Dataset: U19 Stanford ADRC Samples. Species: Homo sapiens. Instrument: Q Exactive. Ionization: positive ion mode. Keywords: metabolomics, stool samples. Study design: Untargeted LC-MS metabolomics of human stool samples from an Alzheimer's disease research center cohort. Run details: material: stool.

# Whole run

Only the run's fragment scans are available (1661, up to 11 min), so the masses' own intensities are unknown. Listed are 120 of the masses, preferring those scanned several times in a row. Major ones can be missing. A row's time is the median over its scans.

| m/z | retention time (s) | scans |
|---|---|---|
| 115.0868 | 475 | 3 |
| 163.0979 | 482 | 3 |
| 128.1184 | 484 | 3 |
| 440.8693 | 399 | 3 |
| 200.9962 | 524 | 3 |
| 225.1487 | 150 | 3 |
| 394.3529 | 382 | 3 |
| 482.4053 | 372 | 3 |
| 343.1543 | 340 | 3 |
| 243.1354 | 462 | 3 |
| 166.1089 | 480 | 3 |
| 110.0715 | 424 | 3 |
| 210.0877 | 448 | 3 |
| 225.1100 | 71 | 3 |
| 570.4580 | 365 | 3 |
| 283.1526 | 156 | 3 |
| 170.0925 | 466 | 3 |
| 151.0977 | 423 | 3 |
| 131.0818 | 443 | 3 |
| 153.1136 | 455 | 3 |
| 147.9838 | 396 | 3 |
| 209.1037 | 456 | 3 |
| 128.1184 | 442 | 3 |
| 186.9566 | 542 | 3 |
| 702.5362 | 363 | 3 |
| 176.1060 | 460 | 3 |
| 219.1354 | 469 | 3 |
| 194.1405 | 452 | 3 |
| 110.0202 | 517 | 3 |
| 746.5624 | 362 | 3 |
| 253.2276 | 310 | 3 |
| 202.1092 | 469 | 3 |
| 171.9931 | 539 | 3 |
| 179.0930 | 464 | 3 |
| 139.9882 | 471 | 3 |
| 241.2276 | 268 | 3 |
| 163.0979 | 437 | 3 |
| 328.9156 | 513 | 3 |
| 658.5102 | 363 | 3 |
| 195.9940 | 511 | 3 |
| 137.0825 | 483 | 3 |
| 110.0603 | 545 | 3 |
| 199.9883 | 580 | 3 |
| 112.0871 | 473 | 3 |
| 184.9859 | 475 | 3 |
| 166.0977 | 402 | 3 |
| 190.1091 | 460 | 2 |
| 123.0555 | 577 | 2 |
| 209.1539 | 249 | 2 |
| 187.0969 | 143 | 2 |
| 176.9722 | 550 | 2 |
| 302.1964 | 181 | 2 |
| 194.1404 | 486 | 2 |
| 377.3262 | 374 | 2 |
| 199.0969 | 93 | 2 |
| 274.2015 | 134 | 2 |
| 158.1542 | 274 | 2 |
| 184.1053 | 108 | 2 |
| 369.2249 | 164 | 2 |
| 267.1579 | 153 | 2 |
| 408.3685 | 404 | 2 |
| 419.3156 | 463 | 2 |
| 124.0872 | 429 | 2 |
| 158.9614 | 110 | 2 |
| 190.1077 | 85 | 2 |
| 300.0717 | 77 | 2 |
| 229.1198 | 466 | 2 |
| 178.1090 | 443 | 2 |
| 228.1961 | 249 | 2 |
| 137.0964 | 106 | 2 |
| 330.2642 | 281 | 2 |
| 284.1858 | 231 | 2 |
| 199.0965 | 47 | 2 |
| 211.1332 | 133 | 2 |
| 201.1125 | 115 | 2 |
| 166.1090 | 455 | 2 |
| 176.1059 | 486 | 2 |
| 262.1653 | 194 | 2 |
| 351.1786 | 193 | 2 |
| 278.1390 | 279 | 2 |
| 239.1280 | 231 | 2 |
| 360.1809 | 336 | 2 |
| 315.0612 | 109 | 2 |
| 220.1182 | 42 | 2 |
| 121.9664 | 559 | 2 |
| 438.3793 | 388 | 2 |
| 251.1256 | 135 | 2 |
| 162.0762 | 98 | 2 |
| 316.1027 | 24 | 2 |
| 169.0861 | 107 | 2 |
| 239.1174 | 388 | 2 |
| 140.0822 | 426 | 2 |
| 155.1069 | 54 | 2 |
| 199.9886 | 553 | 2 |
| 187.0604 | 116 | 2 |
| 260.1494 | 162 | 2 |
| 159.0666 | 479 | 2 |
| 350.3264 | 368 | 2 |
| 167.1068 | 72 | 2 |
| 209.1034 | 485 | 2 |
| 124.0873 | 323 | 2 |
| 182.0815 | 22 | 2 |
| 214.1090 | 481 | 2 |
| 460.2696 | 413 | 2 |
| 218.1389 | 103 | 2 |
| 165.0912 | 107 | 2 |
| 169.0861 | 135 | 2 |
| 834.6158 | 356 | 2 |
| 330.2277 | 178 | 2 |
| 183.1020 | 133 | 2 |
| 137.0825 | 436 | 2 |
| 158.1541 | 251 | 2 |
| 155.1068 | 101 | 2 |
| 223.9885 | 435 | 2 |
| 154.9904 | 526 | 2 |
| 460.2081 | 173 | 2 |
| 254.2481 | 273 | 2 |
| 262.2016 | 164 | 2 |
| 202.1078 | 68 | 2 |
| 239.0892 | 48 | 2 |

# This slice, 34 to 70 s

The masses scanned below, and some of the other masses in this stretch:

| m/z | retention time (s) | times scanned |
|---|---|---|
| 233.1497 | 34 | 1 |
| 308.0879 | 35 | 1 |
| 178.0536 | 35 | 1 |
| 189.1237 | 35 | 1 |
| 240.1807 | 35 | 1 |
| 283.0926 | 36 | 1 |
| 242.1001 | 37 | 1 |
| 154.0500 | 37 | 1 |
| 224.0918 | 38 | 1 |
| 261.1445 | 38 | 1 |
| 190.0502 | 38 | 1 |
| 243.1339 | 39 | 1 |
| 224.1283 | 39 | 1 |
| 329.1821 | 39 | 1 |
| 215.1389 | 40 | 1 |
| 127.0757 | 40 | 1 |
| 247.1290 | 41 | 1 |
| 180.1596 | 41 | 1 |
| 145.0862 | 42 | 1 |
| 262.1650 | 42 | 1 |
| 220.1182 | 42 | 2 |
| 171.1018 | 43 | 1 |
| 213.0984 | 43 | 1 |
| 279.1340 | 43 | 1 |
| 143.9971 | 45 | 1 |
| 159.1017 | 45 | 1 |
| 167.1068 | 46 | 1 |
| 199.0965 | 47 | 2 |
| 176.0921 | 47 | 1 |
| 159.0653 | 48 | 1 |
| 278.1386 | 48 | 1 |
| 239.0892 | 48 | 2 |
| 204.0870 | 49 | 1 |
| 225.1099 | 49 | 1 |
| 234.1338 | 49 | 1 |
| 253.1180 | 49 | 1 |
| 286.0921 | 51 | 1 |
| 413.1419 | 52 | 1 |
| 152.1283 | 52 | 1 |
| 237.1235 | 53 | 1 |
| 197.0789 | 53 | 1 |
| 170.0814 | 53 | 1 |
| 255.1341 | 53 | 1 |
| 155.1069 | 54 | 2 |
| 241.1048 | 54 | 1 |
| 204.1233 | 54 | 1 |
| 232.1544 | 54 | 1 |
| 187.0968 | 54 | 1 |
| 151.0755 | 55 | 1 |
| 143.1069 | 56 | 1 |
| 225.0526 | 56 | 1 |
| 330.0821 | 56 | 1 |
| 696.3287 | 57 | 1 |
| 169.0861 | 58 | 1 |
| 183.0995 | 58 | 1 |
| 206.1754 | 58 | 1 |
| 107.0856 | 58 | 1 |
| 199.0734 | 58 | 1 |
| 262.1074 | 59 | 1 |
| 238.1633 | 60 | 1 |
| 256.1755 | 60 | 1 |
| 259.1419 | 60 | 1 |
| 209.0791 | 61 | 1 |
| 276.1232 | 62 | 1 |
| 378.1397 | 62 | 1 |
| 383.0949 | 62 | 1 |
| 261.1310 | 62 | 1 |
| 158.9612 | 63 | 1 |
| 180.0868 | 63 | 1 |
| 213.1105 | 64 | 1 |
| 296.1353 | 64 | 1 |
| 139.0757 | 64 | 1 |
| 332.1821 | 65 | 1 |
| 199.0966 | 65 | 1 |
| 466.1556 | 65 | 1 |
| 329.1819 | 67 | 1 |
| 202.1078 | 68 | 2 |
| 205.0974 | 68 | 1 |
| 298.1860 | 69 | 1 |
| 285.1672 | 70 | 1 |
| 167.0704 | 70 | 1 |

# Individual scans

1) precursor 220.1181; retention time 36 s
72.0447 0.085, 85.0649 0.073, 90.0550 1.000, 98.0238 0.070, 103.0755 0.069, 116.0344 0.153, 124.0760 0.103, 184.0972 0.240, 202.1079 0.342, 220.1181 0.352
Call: Neutral formula C9H17NO5 ([M+H]+); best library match pantothenic acid, SMILES CC(C)(CO)C(O)C(=O)NCCC(=O)O.
Assigned peaks:
- 220.1181 C9H18NO5+ (precursor)
- 202.1079 C9H16NO4+ (H2O lost)
- 184.0972 C9H14NO3+ (2 H2O lost)
- 124.0760 C7H10NO+
- 116.0344 C4H6NO3+
- 103.0755 C5H11O2+
- 98.0238 C4H4NO2+
- 90.0550 C3H8NO2+
- 85.0649 C5H9O+
- 72.0447 C3H6NO+

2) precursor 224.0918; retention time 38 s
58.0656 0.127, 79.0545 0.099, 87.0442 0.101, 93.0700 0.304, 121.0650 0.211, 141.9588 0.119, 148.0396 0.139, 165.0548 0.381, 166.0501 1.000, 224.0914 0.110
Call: Composition C11H14NO4+; not identified further. Confidence 1.00.
Assigned peaks:
- 224.0914 C11H14NO4+ (precursor)
- 166.0501 C8H8NO3+ (C3H6O lost)
- 165.0548 C9H9O3+ (C2H5NO lost)
- 148.0396 C8H6NO2+ (C3H8O2 lost)
- 121.0650 C8H9O+
- 93.0700 C7H9+
- 87.0442 C4H7O2+
- 79.0545 C6H7+
- 58.0656 C3H8N+

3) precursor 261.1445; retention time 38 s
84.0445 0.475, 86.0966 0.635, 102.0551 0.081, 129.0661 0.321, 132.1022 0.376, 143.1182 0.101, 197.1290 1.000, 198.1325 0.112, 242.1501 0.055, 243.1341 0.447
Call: C11H21N2O5+; most likely C11H20N2O5 as [M+H]+. No structure assigned. Confidence 0.99. Class: Carboxylic acids and derivatives.
Assigned peaks:
- 243.1341 C11H19N2O4+ (H2O lost)
- 197.1290 C10H17N2O2+ (CH2O2 + H2O lost)
- 143.1182 C7H15N2O+
- 132.1022 C6H14NO2+
- 129.0661 C5H9N2O2+
- 102.0551 C4H8NO2+
- 86.0966 C5H12N+
- 84.0445 C4H6NO+
Structure candidates for C11H20N2O5 [M+H]+, most likely first:
- glutamylisoleucine, CCC(C)C(NC(=O)C(N)CCC(=O)O)C(=O)O: 0.43
- Glu-Leu, CC(C)CC(NC(=O)C(N)CCC(=O)O)C(=O)O: 0.03
- gamma-Glu-Ile, CCC(C)C(NC(=O)CCC(N)C(=O)O)C(=O)O: 0.03
- none of these: 0.51

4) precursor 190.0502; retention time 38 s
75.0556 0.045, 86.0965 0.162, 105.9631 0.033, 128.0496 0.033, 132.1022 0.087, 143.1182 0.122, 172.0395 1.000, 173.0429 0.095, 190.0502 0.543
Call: Ion formula probably C10H8NO3+. Confidence 0.62.
Assigned peaks:
- 190.0502 C10H8NO3+ (precursor)
- 172.0395 C10H6NO2+ (H2O lost)

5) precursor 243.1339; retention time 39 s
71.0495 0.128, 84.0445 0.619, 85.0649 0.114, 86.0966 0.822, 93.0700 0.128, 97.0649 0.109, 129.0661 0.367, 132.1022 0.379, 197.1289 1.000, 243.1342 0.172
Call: Elutes with scan 3, and the two masses fit one molecule, C11H20N2O5, as [M+H]+ there and [M+H-H2O]+ here. That would make the ion C11H19N2O4+.
Assigned peaks:
- 243.1342 C11H19N2O4+ (precursor)
- 197.1289 C10H17N2O2+ (CH2O2 lost)
- 132.1022 C6H14NO2+
- 129.0661 C5H9N2O2+
- 97.0649 C6H9O+
- 93.0700 C7H9+
- 86.0966 C5H12N+
- 85.0649 C5H9O+
- 84.0445 C4H6NO+
- 71.0495 C4H7O+

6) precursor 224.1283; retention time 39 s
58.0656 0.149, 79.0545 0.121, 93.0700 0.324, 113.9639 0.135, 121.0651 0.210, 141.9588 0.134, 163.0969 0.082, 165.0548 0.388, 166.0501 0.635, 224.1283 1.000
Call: Composition C12H18NO3+; not identified further. Confidence 0.98.
Assigned peaks:
- 224.1283 C12H18NO3+ (precursor)
- 166.0501 C8H8NO3+ (C4H10 lost)
- 165.0548 C9H9O3+ (C3H9N lost)
- 121.0651 C8H9O+
- 93.0700 C7H9+
- 79.0545 C6H7+
- 58.0656 C3H8N+

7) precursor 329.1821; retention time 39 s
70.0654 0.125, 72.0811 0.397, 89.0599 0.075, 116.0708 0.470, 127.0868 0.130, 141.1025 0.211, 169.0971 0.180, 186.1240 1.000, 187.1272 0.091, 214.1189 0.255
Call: Tentatively Asn-Val-Pro, CC(C)C(NC(=O)C(N)CC(N)=O)C(=O)N1CCCC1C(=O)O or a related isomer (C14H24N4O5, [M+H]+). Confidence 0.52.
Assigned peaks:
- 214.1189 C9H16N3O3+
- 186.1240 C8H16N3O2+
- 169.0971 C8H13N2O2+
- 141.1025 C7H13N2O+
- 127.0868 C6H11N2O+
- 116.0708 C5H10NO2+
- 89.0599 C4H9O2+
- 72.0811 C4H10N+
- 70.0654 C4H8N+
Structure candidates for C14H24N4O5 [M+H]+, most likely first:
- Asn-Val-Pro, CC(C)C(NC(=O)C(N)CC(N)=O)C(=O)N1CCCC1C(=O)O: 0.36
- none of these: 0.64

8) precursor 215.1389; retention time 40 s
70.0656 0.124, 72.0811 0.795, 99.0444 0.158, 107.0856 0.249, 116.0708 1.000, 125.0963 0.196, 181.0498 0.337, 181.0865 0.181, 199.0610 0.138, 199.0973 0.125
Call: C10H19N2O3+; most likely C10H18N2O3 as [M+H]+. No structure assigned. Confidence 0.94. Class: Carboxylic acids and derivatives.
Assigned peaks:
- 125.0963 C8H13O+ (C2H6N2O2 lost)
- 116.0708 C5H10NO2+ (C5H9NO lost)
- 107.0856 C8H11+
- 99.0444 C5H7O2+
- 72.0811 C4H10N+
- 70.0656 C4H8N+

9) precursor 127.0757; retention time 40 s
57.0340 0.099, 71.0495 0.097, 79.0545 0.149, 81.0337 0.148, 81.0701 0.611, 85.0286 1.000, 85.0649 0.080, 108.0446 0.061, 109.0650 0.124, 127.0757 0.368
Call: Composition C7H11O2+; not identified further. Confidence 1.00.
Assigned peaks:
- 127.0757 C7H11O2+ (precursor)
- 109.0650 C7H9O+ (H2O lost)
- 85.0649 C5H9O+ (C2H2O lost)
- 85.0286 C4H5O2+ (C3H6 lost)
- 81.0701 C6H9+ (CH2O2 lost)
- 81.0337 C5H5O+ (C2H6O lost)
- 79.0545 C6H7+ (CH4O2 lost)
- 71.0495 C4H7O+ (C3H4O lost)
- 57.0340 C3H5O+ (C4H6O lost)

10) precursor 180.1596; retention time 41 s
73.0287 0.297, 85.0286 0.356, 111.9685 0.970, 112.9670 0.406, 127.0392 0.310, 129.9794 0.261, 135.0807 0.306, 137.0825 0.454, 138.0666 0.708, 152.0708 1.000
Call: No formula scored well. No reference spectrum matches.

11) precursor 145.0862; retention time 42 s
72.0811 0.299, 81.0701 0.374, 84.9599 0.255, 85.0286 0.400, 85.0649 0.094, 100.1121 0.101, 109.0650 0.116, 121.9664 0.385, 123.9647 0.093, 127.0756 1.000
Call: C7H13O3+; most likely C7H12O3 as [M+H]+. No structure assigned. Confidence 0.95.
Assigned peaks:
- 127.0756 C7H11O2+ (H2O lost)
- 109.0650 C7H9O+ (2 H2O lost)
- 85.0649 C5H9O+ (C2H4O2 lost)
- 85.0286 C4H5O2+ (C3H8O lost)
- 81.0701 C6H9+ (CH2O2 + H2O lost)

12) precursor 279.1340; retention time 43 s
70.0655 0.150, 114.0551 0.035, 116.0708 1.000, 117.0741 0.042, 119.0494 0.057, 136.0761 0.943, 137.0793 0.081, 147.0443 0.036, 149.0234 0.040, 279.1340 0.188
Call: tyrosyl-proline, C14H18N2O4, [M+H]+, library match (level 2). SMILES NC(Cc1ccc(O)cc1)C(=O)N1CCCC1C(=O)O. Compound class: Carboxylic acids and derivatives.
Assigned peaks:
- 279.1340 C14H19N2O4+ (precursor)
- 149.0234 C8H5O3+
- 147.0443 C9H7O2+
- 136.0761 C8H10NO+ tyrosine immonium
- 119.0494 C8H7O+
- 116.0708 C5H10NO2+
- 114.0551 C5H8NO2+
- 70.0655 C4H8N+ pyrrolinium (proline/pyrrolidine immonium)

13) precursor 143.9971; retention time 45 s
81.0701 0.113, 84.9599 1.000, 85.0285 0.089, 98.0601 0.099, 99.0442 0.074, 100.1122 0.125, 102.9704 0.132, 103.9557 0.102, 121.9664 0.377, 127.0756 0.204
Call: No formula scored well. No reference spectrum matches.

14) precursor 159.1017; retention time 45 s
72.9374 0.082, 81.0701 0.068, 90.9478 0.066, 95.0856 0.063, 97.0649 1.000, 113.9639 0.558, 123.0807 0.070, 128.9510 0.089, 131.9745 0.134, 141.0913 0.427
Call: C8H15O3+; most likely C8H14O3 as [M+H]+. No structure assigned. Confidence 0.96.
Assigned peaks:
- 141.0913 C8H13O2+ (H2O lost)
- 123.0807 C8H11O+ (2 H2O lost)
- 97.0649 C6H9O+ (C2H6O2 lost)
- 95.0856 C7H11+ (CH2O2 + H2O lost)
- 81.0701 C6H9+ (C2H6O3 lost)

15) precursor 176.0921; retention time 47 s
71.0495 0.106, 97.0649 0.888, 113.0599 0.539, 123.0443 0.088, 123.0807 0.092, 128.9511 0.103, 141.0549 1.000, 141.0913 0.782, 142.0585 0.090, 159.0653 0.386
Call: Composition C7H14NO4+; not identified further. Confidence 1.00.
Assigned peaks:
- 159.0653 C7H11O4+ (NH3 lost)
- 141.0549 C7H9O3+ (H2O + NH3 lost)
- 123.0443 C7H7O2+ (2 H2O + NH3 lost)
- 113.0599 C6H9O2+ (CH5NO2 lost)
- 97.0649 C6H9O+ (CH5NO3 lost)
- 71.0495 C4H7O+

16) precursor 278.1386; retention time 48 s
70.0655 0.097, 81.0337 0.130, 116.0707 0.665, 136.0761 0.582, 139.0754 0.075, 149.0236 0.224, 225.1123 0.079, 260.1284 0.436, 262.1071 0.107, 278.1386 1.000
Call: C15H20NO4+; most likely C15H19NO4 as [M+H]+. No structure assigned. Confidence 0.95. Class: Carboxylic acids and derivatives.
Assigned peaks:
- 278.1386 C15H20NO4+ (precursor)
- 262.1071 C14H16NO4+ (CH4 lost)
- 260.1284 C15H18NO3+ (H2O lost)
- 225.1123 C12H17O4+ (C3H3N lost)
- 149.0236 C8H5O3+
- 139.0754 C8H11O2+
- 136.0761 C8H10NO+
- 116.0707 C5H10NO2+
- 81.0337 C5H5O+
- 70.0655 C4H8N+
Structure candidates for C15H19NO4 [M+H]+, most likely first:
- CCCC=CC(=O)NC(Cc1ccc(O)cc1)C(=O)O (in silico): 0.19
- CC(C)CC(=O)C(=O)NC(Cc1ccccc1)C(=O)O (in silico): 0.03
- none of these: 0.78

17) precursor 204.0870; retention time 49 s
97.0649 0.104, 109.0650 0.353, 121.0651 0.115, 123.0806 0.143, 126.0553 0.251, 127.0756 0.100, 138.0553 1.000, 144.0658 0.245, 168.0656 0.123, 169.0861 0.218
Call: [M+H-H2O]+ of C8H15NO6; best candidate, uncertain: N-acetylglucosamine, CC(=O)NC1C(O)OC(CO)C(O)C1O. Confidence 0.61.
Assigned peaks:
- 168.0656 C8H10NO3+ (2 H2O lost)
- 144.0658 C6H10NO3+ (C2H4O2 lost)
- 138.0553 C7H8NO2+
- 127.0756 C7H11O2+ (CH3NO3 lost)
- 126.0553 C6H8NO2+ (C2H6O3 lost)
- 109.0650 C7H9O+ (CH5NO4 lost)
- 97.0649 C6H9O+
Structure candidates for C8H15NO6 [M+H-H2O]+, most likely first:
- N-acetylglucosamine, CC(=O)NC1C(O)OC(CO)C(O)C1O: 0.61
- N-Acetyl-D-Mannosamine, CC(=O)NC(C=O)C(O)C(O)C(O)CO: 0.17
- CC(=O)NC1C(O)C(O)OC(CO)C1O: 0.03
- none of these: 0.19

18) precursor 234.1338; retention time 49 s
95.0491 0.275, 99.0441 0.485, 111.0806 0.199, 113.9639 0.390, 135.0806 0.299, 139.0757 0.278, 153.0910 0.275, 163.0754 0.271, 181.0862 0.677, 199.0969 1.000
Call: C10H20NO5+; most likely C10H16O5 as [M+NH4]+. No structure assigned. Confidence 0.91.
Assigned peaks:
- 199.0969 C10H15O4+ (H2O + NH3 lost)
- 181.0862 C10H13O3+ (2 H2O + NH3 lost)
- 163.0754 C10H11O2+
- 153.0910 C9H13O2+
- 139.0757 C8H11O2+
- 135.0806 C9H11O+
- 111.0806 C7H11O+
- 99.0441 C5H7O2+
- 95.0491 C6H7O+

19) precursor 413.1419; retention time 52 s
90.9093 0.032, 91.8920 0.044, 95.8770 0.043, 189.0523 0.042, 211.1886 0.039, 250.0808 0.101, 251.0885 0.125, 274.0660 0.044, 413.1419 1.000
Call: C17H26NaO10+; most likely C17H26O10 as [M+Na]+. No structure assigned. Confidence 0.95.
Assigned peaks:
- 413.1419 C17H26NaO10+ (precursor)
- 251.0885 C11H16NaO5+
- 250.0808 C11H15NaO5+•
- 189.0523 C9H10NaO3+
Structure candidates for C17H26O10 [M+Na]+, most likely first:
- COc1cc(CC(O)CO)cc(OC)c1OC1OC(CO)C(O)C(O)C1O: 0.51
- none of these: 0.49

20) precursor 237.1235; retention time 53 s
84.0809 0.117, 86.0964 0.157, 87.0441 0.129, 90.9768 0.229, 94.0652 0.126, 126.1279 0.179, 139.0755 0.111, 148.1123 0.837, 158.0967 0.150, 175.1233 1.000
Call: Composition C12H17N2O3+; not identified further. Confidence 0.99.
Assigned peaks:
- 175.1233 C11H15N2+ (CH2O3 lost)
- 158.0967 C11H12N+ (CH5NO3 lost)
- 148.1123 C10H14N+ (C2H3NO3 lost)
- 139.0755 C8H11O2+ (C4H6N2O lost)
- 94.0652 C6H8N+
- 87.0441 C4H7O2+
- 86.0964 C5H12N+
- 84.0809 C5H10N+

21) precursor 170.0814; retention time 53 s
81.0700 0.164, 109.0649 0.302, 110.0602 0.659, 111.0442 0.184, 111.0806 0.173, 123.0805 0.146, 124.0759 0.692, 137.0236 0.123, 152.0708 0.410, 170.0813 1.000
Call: Composition C8H12NO3+; not identified further. Confidence 0.99.
Assigned peaks:
- 170.0813 C8H12NO3+ (precursor)
- 152.0708 C8H10NO2+ (H2O lost)
- 124.0759 C7H10NO+ (CH2O2 lost)
- 111.0806 C7H11O+ (CHNO2 lost)
- 111.0442 C6H7O2+ (C2H5NO lost)
- 110.0602 C6H8NO+ (C2H4O2 lost)
- 109.0649 C7H9O+ (CH3NO2 lost)
- 81.0700 C6H9+ (C2H3NO3 lost)

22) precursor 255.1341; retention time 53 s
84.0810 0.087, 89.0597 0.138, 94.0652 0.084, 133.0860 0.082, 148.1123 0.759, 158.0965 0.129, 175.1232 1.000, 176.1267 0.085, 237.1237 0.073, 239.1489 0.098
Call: [M+H]+ of C12H18N2O4; best candidate, uncertain: pyrraline, NC(CCCCn1c(C=O)ccc1CO)C(=O)O. Confidence 0.54. Class: Carboxylic acids and derivatives.
Assigned peaks:
- 237.1237 C12H17N2O3+ (H2O lost)
- 175.1232 C11H15N2+ (CH4O4 lost)
- 158.0965 C11H12N+
- 148.1123 C10H14N+
- 133.0860 C6H13O3+
- 94.0652 C6H8N+
- 89.0597 C4H9O2+
- 84.0810 C5H10N+
Structure candidates for C12H18N2O4 [M+H]+, most likely first:
- pyrraline, NC(CCCCn1c(C=O)ccc1CO)C(=O)O: 0.54
- none of these: 0.46

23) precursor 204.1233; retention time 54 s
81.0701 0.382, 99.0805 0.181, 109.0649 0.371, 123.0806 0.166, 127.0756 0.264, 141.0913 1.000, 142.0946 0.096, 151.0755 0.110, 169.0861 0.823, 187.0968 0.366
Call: C9H18NO4+; most likely C9H14O4 as [M+NH4]+. No structure assigned. Confidence 0.93.
Assigned peaks:
- 187.0968 C9H15O4+ (NH3 lost)
- 169.0861 C9H13O3+ (H2O + NH3 lost)
- 151.0755 C9H11O2+ (2 H2O + NH3 lost)
- 141.0913 C8H13O2+ (CH5NO2 lost)
- 127.0756 C7H11O2+ (C2H7NO2 lost)
- 123.0806 C8H11O+
- 109.0649 C7H9O+
- 99.0805 C6H11O+
- 81.0701 C6H9+

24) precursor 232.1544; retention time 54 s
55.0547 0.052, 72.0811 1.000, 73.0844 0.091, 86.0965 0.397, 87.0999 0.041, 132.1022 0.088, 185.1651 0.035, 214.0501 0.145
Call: Composition C11H22NO4+; not identified further. Confidence 1.00.
Assigned peaks:
- 132.1022 C6H14NO2+
- 86.0965 C5H12N+
- 72.0811 C4H10N+
- 55.0547 C4H7+

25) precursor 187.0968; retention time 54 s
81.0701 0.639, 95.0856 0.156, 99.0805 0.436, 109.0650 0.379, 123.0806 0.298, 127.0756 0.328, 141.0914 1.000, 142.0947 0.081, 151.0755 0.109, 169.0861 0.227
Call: Elutes with scan 23, and the two masses fit one molecule, C9H14O4, as [M+NH4]+ there and [M+H]+ here. So this ion is probably C9H15O4+.
Assigned peaks:
- 169.0861 C9H13O3+ (H2O lost)
- 151.0755 C9H11O2+ (2 H2O lost)
- 141.0914 C8H13O2+ (CH2O2 lost)
- 127.0756 C7H11O2+ (C2H4O2 lost)
- 123.0806 C8H11O+ (CH2O2 + H2O lost)
- 109.0650 C7H9O+ (C2H6O3 lost)
- 99.0805 C6H11O+ (C3H4O3 lost)
- 95.0856 C7H11+ (C2H4O4 lost)
- 81.0701 C6H9+

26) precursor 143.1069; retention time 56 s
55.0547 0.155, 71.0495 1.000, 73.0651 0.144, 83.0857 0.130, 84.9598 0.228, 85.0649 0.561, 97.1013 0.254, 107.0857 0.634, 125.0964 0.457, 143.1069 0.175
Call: Composition C8H15O2+; not identified further. Confidence 1.00.
Assigned peaks:
- 143.1069 C8H15O2+ (precursor)
- 125.0964 C8H13O+ (H2O lost)
- 107.0857 C8H11+ (2 H2O lost)
- 97.1013 C7H13+ (CH2O2 lost)
- 85.0649 C5H9O+ (C3H6O lost)
- 83.0857 C6H11+ (C2H4O2 lost)
- 73.0651 C4H9O+ (C4H6O lost)
- 71.0495 C4H7O+ (C4H8O lost)
- 55.0547 C4H7+ (C4H8O2 lost)

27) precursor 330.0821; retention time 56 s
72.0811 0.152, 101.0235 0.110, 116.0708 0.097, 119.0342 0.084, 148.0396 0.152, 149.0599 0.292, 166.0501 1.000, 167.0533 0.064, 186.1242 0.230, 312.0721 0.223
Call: C13H16NO9+; most likely C13H15NO9 as [M+H]+. No structure assigned. Confidence 0.96. Class: Carboxylic acids and derivatives.
Assigned peaks:
- 312.0721 C13H14NO8+ (H2O lost)
- 166.0501 C8H8NO3+
- 149.0599 C9H9O2+
- 148.0396 C8H6NO2+
- 119.0342 C4H7O4+
- 116.0708 C5H10NO2+
- 101.0235 C4H5O3+
- 72.0811 C4H10N+

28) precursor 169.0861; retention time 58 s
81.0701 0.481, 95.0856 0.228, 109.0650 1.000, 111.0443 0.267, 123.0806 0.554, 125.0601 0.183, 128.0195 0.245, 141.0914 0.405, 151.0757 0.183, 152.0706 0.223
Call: Appears at about the same time as scan 23, and together they fit one molecule, C9H14O4, as [M+NH4]+ there and [M+H-H2O]+ here. So this ion is probably C9H13O3+.
Assigned peaks:
- 151.0757 C9H11O2+ (H2O lost)
- 141.0914 C8H13O2+ (CO lost)
- 125.0601 C7H9O2+ (C2H4O lost)
- 123.0806 C8H11O+ (CH2O2 lost)
- 111.0443 C6H7O2+ (C3H6O lost)
- 109.0650 C7H9O+ (C2H4O2 lost)
- 95.0856 C7H11+ (C2H2O3 lost)
- 81.0701 C6H9+ (C3H4O3 lost)

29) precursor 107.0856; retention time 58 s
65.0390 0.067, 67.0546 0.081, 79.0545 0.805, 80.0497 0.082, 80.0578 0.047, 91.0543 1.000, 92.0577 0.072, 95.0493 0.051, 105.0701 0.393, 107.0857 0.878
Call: Composition C8H11+; not identified further. Confidence 1.00.
Assigned peaks:
- 107.0857 C8H11+ (precursor)
- 91.0543 C7H7+ (CH4 lost)
- 79.0545 C6H7+ (C2H4 lost)
- 67.0546 C5H7+ (C3H4 lost)
- 65.0390 C5H5+ (C3H6 lost)

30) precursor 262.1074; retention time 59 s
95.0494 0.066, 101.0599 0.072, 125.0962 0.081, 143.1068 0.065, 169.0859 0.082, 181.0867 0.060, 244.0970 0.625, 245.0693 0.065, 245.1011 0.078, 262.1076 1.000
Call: Ion formula probably C14H16NO4+. Confidence 0.64.
Assigned peaks:
- 262.1076 C14H16NO4+ (precursor)
- 244.0970 C14H14NO3+ (H2O lost)
- 181.0867 C10H13O3+ (C4H3NO lost)
- 169.0859 C9H13O3+ (C5H3NO lost)
- 125.0962 C8H13O+
- 101.0599 C5H9O2+
- 95.0494 C6H7O+
Structure candidates for C14H15NO4 [M+H]+, most likely first:
- 7-(diethylamino)-2-oxochromene-3-carboxylic acid, CCN(CC)c1ccc2cc(C(=O)O)c(=O)oc2c1: 0.39
- none of these: 0.61

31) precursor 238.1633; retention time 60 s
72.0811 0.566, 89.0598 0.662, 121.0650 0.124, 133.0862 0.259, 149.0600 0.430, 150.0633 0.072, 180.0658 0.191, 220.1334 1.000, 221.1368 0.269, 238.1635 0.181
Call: C13H21N2O2+; most likely C13H20N2O2 as [M+H]+. No structure assigned. Confidence 0.92. Class: Benzene and substituted derivatives. What was isolated is the M+1 isotope of that ion.

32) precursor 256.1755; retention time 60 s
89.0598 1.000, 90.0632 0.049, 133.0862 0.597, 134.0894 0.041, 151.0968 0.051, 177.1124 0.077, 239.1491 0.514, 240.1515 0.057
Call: [M+NH4]+ of C10H22O6: pentaethylene glycol, OCCOCCOCCOCCOCCO. Confidence 0.91. Class: Organooxygen compounds.
Assigned peaks:
- 239.1491 C10H23O6+ (NH3 lost)
- 177.1124 C8H17O4+
- 151.0968 C6H15O4+
- 133.0862 C6H13O3+
- 89.0598 C4H9O2+
Structure candidates for C10H22O6 [M+NH4]+, most likely first:
- pentaethylene glycol, OCCOCCOCCOCCOCCO: 0.91
- none of these: 0.09

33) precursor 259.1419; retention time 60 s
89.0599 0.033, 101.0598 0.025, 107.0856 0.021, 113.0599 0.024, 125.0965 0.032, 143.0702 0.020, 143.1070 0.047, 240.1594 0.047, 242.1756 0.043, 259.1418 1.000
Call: Ion formula probably C13H20N2NaO2+. This ion alone may not settle the call. Confidence 0.85.
Assigned peaks:
- 259.1418 C13H20N2NaO2+ (precursor)
- 143.1070 C8H15O2+
- 143.0702 C8H10NNa+•
- 125.0965 C8H13O+
- 113.0599 C6H9O2+
- 107.0856 C8H11+
- 101.0598 C5H9O2+

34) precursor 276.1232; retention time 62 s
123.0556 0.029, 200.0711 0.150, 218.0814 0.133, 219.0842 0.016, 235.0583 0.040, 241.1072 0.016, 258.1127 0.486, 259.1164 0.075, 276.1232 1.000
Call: C15H18NO4+; most likely C15H17NO4 as [M+H]+. No structure assigned. Confidence 0.76.
Assigned peaks:
- 276.1232 C15H18NO4+ (precursor)
- 258.1127 C15H16NO3+ (H2O lost)
- 218.0814 C12H12NO3+ (C3H6O lost)
- 200.0711 C12H10NO2+ (C3H8O2 lost)

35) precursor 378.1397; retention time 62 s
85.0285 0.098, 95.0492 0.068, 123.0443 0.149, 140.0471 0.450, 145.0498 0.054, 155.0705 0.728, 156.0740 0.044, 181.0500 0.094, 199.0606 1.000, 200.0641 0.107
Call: Glucosyringic acid, COc1cc(C(=O)O)cc(OC)c1OC1OC(CO)C(O)C(O)C1O or a close isomer (C15H20O10, [M+NH4]+). Confidence 0.94. Class: Tannins.
Assigned peaks:
- 199.0606 C9H11O5+
- 181.0500 C9H9O4+
- 155.0705 C8H11O3+
- 145.0498 C6H9O4+
- 140.0471 C7H8O3+•
- 123.0443 C7H7O2+
- 95.0492 C6H7O+
- 85.0285 C4H5O2+
Structure candidates for C15H20O10 [M+NH4]+, most likely first:
- Glucosyringic acid, COc1cc(C(=O)O)cc(OC)c1OC1OC(CO)C(O)C(O)C1O: 0.40
- Benzoic acid + 1O, 2MeO, O-Hex, COc1cc(C(=O)OC2OC(CO)C(O)C(O)C2O)cc(OC)c1O: 0.12
- none of these: 0.48

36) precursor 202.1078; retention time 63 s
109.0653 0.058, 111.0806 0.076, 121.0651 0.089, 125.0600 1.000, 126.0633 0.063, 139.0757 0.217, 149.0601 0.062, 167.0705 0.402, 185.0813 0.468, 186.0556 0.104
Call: Composition C9H16NO4+; not identified further. Confidence 1.00.
Assigned peaks:
- 185.0813 C9H13O4+ (NH3 lost)
- 167.0705 C9H11O3+ (H2O + NH3 lost)
- 149.0601 C9H9O2+ (2 H2O + NH3 lost)
- 139.0757 C8H11O2+ (CH5NO2 lost)
- 125.0600 C7H9O2+ (C2H7NO2 lost)
- 121.0651 C8H9O+
- 111.0806 C7H11O+ (C2H5NO3 lost)
- 109.0653 C7H9O+ (C2H7NO3 lost)

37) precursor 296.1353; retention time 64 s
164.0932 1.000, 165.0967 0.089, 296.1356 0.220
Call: C12H18N5O4+; most likely C12H17N5O4 as [M+H]+. No structure assigned. Confidence 0.91. Class: Purine nucleosides.
Assigned peaks:
- 296.1356 C12H18N5O4+ (precursor)
- 164.0932 C7H10N5+

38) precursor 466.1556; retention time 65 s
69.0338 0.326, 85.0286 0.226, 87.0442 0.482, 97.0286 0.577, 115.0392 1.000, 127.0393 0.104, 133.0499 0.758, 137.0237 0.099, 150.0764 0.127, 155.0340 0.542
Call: C18H28NO13+; most likely C18H24O13 as [M+NH4]+. No structure assigned. Confidence 0.98.
Assigned peaks:
- 155.0340 C7H7O4+
- 150.0764 C5H12NO4+
- 137.0237 C7H5O3+
- 133.0499 C5H9O4+
- 127.0393 C6H7O3+
- 115.0392 C5H7O3+
- 97.0286 C5H5O2+
- 87.0442 C4H7O2+
- 85.0286 C4H5O2+
- 69.0338 C4H5O+
Structure candidates for C18H24O13 [M+NH4]+, most likely first:
- O=C(OC1OC(COC2OCC(O)(CO)C2O)C(O)C(O)C1O)c1ccc(O)c(O)c1: 0.13
- O=C(O)c1ccc(O)c(OC2OC(COC3OCC(O)(CO)C3O)C(O)C(O)C2O)c1 (in silico): 0.04
- O=C(O)c1ccc(OC2OC(COC3OCC(O)(CO)C3O)C(O)C(O)C2O)c(O)c1 (in silico): 0.04
- none of these: 0.79

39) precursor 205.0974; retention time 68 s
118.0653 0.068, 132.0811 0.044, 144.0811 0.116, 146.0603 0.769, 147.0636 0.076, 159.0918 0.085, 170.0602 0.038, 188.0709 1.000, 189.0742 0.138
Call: [M+H]+, C11H12N2O2, c1[nH]c2ccccc2c1CC(N)C(=O)O, Tryptophan [level 2] The isomer O=C(O)CNCc1c[nH]c2ccccc12 fits about as well. Belongs to Organoheterocyclic compounds / Indoles and derivatives.
Assigned peaks:
- 188.0709 C11H10NO2+ (NH3 lost)
- 170.0602 C11H8NO+ (H2O + NH3 lost)
- 159.0918 C10H11N2+ (CH2O2 lost)
- 146.0603 C9H8NO+ (C2H5NO lost)
- 144.0811 C10H10N+ (CH3NO2 lost)
- 132.0811 C9H10N+ (C2H3NO2 lost)
- 118.0653 C8H8N+ (C3H5NO2 lost)

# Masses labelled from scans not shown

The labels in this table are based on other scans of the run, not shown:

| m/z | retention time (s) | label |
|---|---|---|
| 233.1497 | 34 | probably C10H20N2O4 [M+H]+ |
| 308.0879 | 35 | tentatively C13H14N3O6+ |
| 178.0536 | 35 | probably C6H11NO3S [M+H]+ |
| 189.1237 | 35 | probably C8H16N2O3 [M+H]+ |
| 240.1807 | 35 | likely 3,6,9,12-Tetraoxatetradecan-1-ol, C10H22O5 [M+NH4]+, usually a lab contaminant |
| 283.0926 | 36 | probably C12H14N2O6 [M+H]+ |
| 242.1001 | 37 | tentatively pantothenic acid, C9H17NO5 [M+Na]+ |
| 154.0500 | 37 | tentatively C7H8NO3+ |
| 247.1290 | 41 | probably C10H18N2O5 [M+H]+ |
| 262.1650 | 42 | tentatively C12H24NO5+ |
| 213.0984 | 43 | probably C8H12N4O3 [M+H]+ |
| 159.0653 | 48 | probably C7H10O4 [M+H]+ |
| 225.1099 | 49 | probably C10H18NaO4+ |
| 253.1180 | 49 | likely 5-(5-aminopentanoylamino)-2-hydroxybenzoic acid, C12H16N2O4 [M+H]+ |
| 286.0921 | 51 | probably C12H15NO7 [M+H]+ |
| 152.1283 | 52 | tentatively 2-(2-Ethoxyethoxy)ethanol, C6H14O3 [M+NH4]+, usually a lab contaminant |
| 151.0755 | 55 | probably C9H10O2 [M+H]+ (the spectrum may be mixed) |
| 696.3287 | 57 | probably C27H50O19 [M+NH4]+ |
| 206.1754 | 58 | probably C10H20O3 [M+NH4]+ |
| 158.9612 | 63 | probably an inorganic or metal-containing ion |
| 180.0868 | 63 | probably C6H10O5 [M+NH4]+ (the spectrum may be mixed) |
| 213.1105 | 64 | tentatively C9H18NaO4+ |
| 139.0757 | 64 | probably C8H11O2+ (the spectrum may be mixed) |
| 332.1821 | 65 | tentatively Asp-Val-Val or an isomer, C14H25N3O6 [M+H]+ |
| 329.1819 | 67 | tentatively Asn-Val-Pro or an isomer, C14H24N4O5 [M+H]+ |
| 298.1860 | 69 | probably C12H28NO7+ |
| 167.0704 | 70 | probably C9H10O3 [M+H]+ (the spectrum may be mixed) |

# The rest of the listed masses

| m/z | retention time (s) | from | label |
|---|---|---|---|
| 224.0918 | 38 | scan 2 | C11H14NO4+ |
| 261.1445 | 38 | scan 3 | probably C11H20N2O5 [M+H]+ |
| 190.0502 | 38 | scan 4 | tentatively C10H8NO3+ |
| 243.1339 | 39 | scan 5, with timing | probably [M+H-H2O]+ of the molecule that gives 261.1445 (C11H20N2O5) |
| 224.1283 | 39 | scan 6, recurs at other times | C12H18NO3+ (perhaps background, or a peak's tail) |
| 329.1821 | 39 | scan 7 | tentatively Asn-Val-Pro or an isomer, C14H24N4O5 [M+H]+ |
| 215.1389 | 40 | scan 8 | probably C10H18N2O3 [M+H]+ |
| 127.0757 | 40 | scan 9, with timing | probably [M+H-H2O]+ of the molecule that gives 145.0862 (C7H12O3) |
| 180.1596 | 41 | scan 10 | not assigned |
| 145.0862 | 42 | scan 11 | probably C7H12O3 [M+H]+ |
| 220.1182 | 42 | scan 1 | putatively pantothenic acid, C9H17NO5 [M+H]+ |
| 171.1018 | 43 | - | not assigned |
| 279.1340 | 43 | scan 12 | putatively tyrosyl-proline, C14H18N2O4 [M+H]+ |
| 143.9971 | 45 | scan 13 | not assigned |
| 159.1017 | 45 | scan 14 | probably C8H14O3 [M+H]+ |
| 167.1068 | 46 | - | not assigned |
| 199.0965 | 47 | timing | probably [M+H-H2O]+ of the molecule that gives 234.1338 (C10H16O5) |
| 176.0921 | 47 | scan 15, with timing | probably [M+NH4]+ of the molecule that gives 159.0653 (C7H10O4) |
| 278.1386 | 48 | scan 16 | probably C15H19NO4 [M+H]+ |
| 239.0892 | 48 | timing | probably [M+Na]+ of the molecule that gives 234.1338 (C10H16O5) |
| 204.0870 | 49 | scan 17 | tentatively N-acetylglucosamine, C8H15NO6 [M+H-H2O]+ |
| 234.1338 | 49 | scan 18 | probably C10H16O5 [M+NH4]+ |
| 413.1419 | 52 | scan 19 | probably C17H26O10 [M+Na]+ |
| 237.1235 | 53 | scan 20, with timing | probably [M+H-H2O]+ of the molecule that gives 255.1341 (tentatively pyrraline) |
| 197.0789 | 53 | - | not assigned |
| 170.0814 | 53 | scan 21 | C8H12NO3+ |
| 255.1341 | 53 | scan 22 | tentatively pyrraline, C12H18N2O4 [M+H]+ |
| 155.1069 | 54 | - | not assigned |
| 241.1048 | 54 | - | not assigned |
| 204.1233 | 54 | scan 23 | probably C9H14O4 [M+NH4]+ |
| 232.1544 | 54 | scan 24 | C11H22NO4+ |
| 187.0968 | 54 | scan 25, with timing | probably [M+H]+ of the molecule that gives 204.1233 (C9H14O4) |
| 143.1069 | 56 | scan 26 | C8H15O2+ |
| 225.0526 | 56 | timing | probably [M+K]+ of the molecule that gives 204.1233 (C9H14O4) |
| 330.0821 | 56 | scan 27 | probably C13H15NO9 [M+H]+ |
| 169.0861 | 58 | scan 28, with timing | probably [M+H-H2O]+ of the molecule that gives 204.1233 (C9H14O4) |
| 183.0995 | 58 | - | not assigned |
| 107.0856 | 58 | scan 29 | C8H11+ |
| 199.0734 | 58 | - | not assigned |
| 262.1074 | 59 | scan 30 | tentatively C14H16NO4+ |
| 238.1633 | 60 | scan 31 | perhaps an isotope peak of C13H21N2O2+ |
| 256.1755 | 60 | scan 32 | pentaethylene glycol, C10H22O6 [M+NH4]+, usually a lab contaminant |
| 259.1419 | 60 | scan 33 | tentatively C13H20N2NaO2+ |
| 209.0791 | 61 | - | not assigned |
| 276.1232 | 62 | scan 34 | probably C15H17NO4 [M+H]+ |
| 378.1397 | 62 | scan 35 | Glucosyringic acid or an isomer, C15H20O10 [M+NH4]+ |
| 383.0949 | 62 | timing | probably [M+Na]+ of the molecule that gives 378.1397 (Glucosyringic acid or an isomer) |
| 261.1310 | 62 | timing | probably [M+Na]+ of the molecule that gives 256.1755 (pentaethylene glycol), usually a lab contaminant |
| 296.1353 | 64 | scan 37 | probably C12H17N5O4 [M+H]+ |
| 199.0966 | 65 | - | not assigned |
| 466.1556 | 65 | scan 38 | probably C18H24O13 [M+NH4]+ |
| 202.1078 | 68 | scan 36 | C9H16NO4+ |
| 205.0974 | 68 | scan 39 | putatively Tryptophan or an isomer, C11H12N2O2 [M+H]+ |
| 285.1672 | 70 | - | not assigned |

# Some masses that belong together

- At 38 s, 2 masses probably come from one molecule, C11H20N2O5: 261.1445 [M+H]+ and 243.1339 [M+H-H2O]+.
- At 42 s, 2 masses probably come from one molecule, C7H12O3: 145.0862 [M+H]+ and 127.0757 [M+H-H2O]+.
- At 48 s, 2 masses probably come from one molecule, C7H10O4: 159.0653 [M+H]+ and 176.0921 [M+NH4]+.
- At 49 s, 3 masses probably come from one molecule, C10H16O5: 234.1338 [M+NH4]+, 239.0892 [M+Na]+ and 199.0965 [M+H-H2O]+.
- At 53 s, 2 masses probably come from one molecule, tentatively pyrraline (C12H18N2O4): 255.1341 [M+H]+ and 237.1235 [M+H-H2O]+.
- At 54 s, 4 masses probably come from one molecule, C9H14O4: 204.1233 [M+NH4]+, 187.0968 [M+H]+, 225.0526 [M+K]+ and 169.0861 [M+H-H2O]+.
- At 60 s, 2 masses probably come from one molecule, pentaethylene glycol (C10H22O6), usually a lab contaminant: 256.1755 [M+NH4]+ and 261.1310 [M+Na]+.
- At 62 s, 2 masses probably come from one molecule, Glucosyringic acid or an isomer (C15H20O10): 378.1397 [M+NH4]+ and 383.0949 [M+Na]+.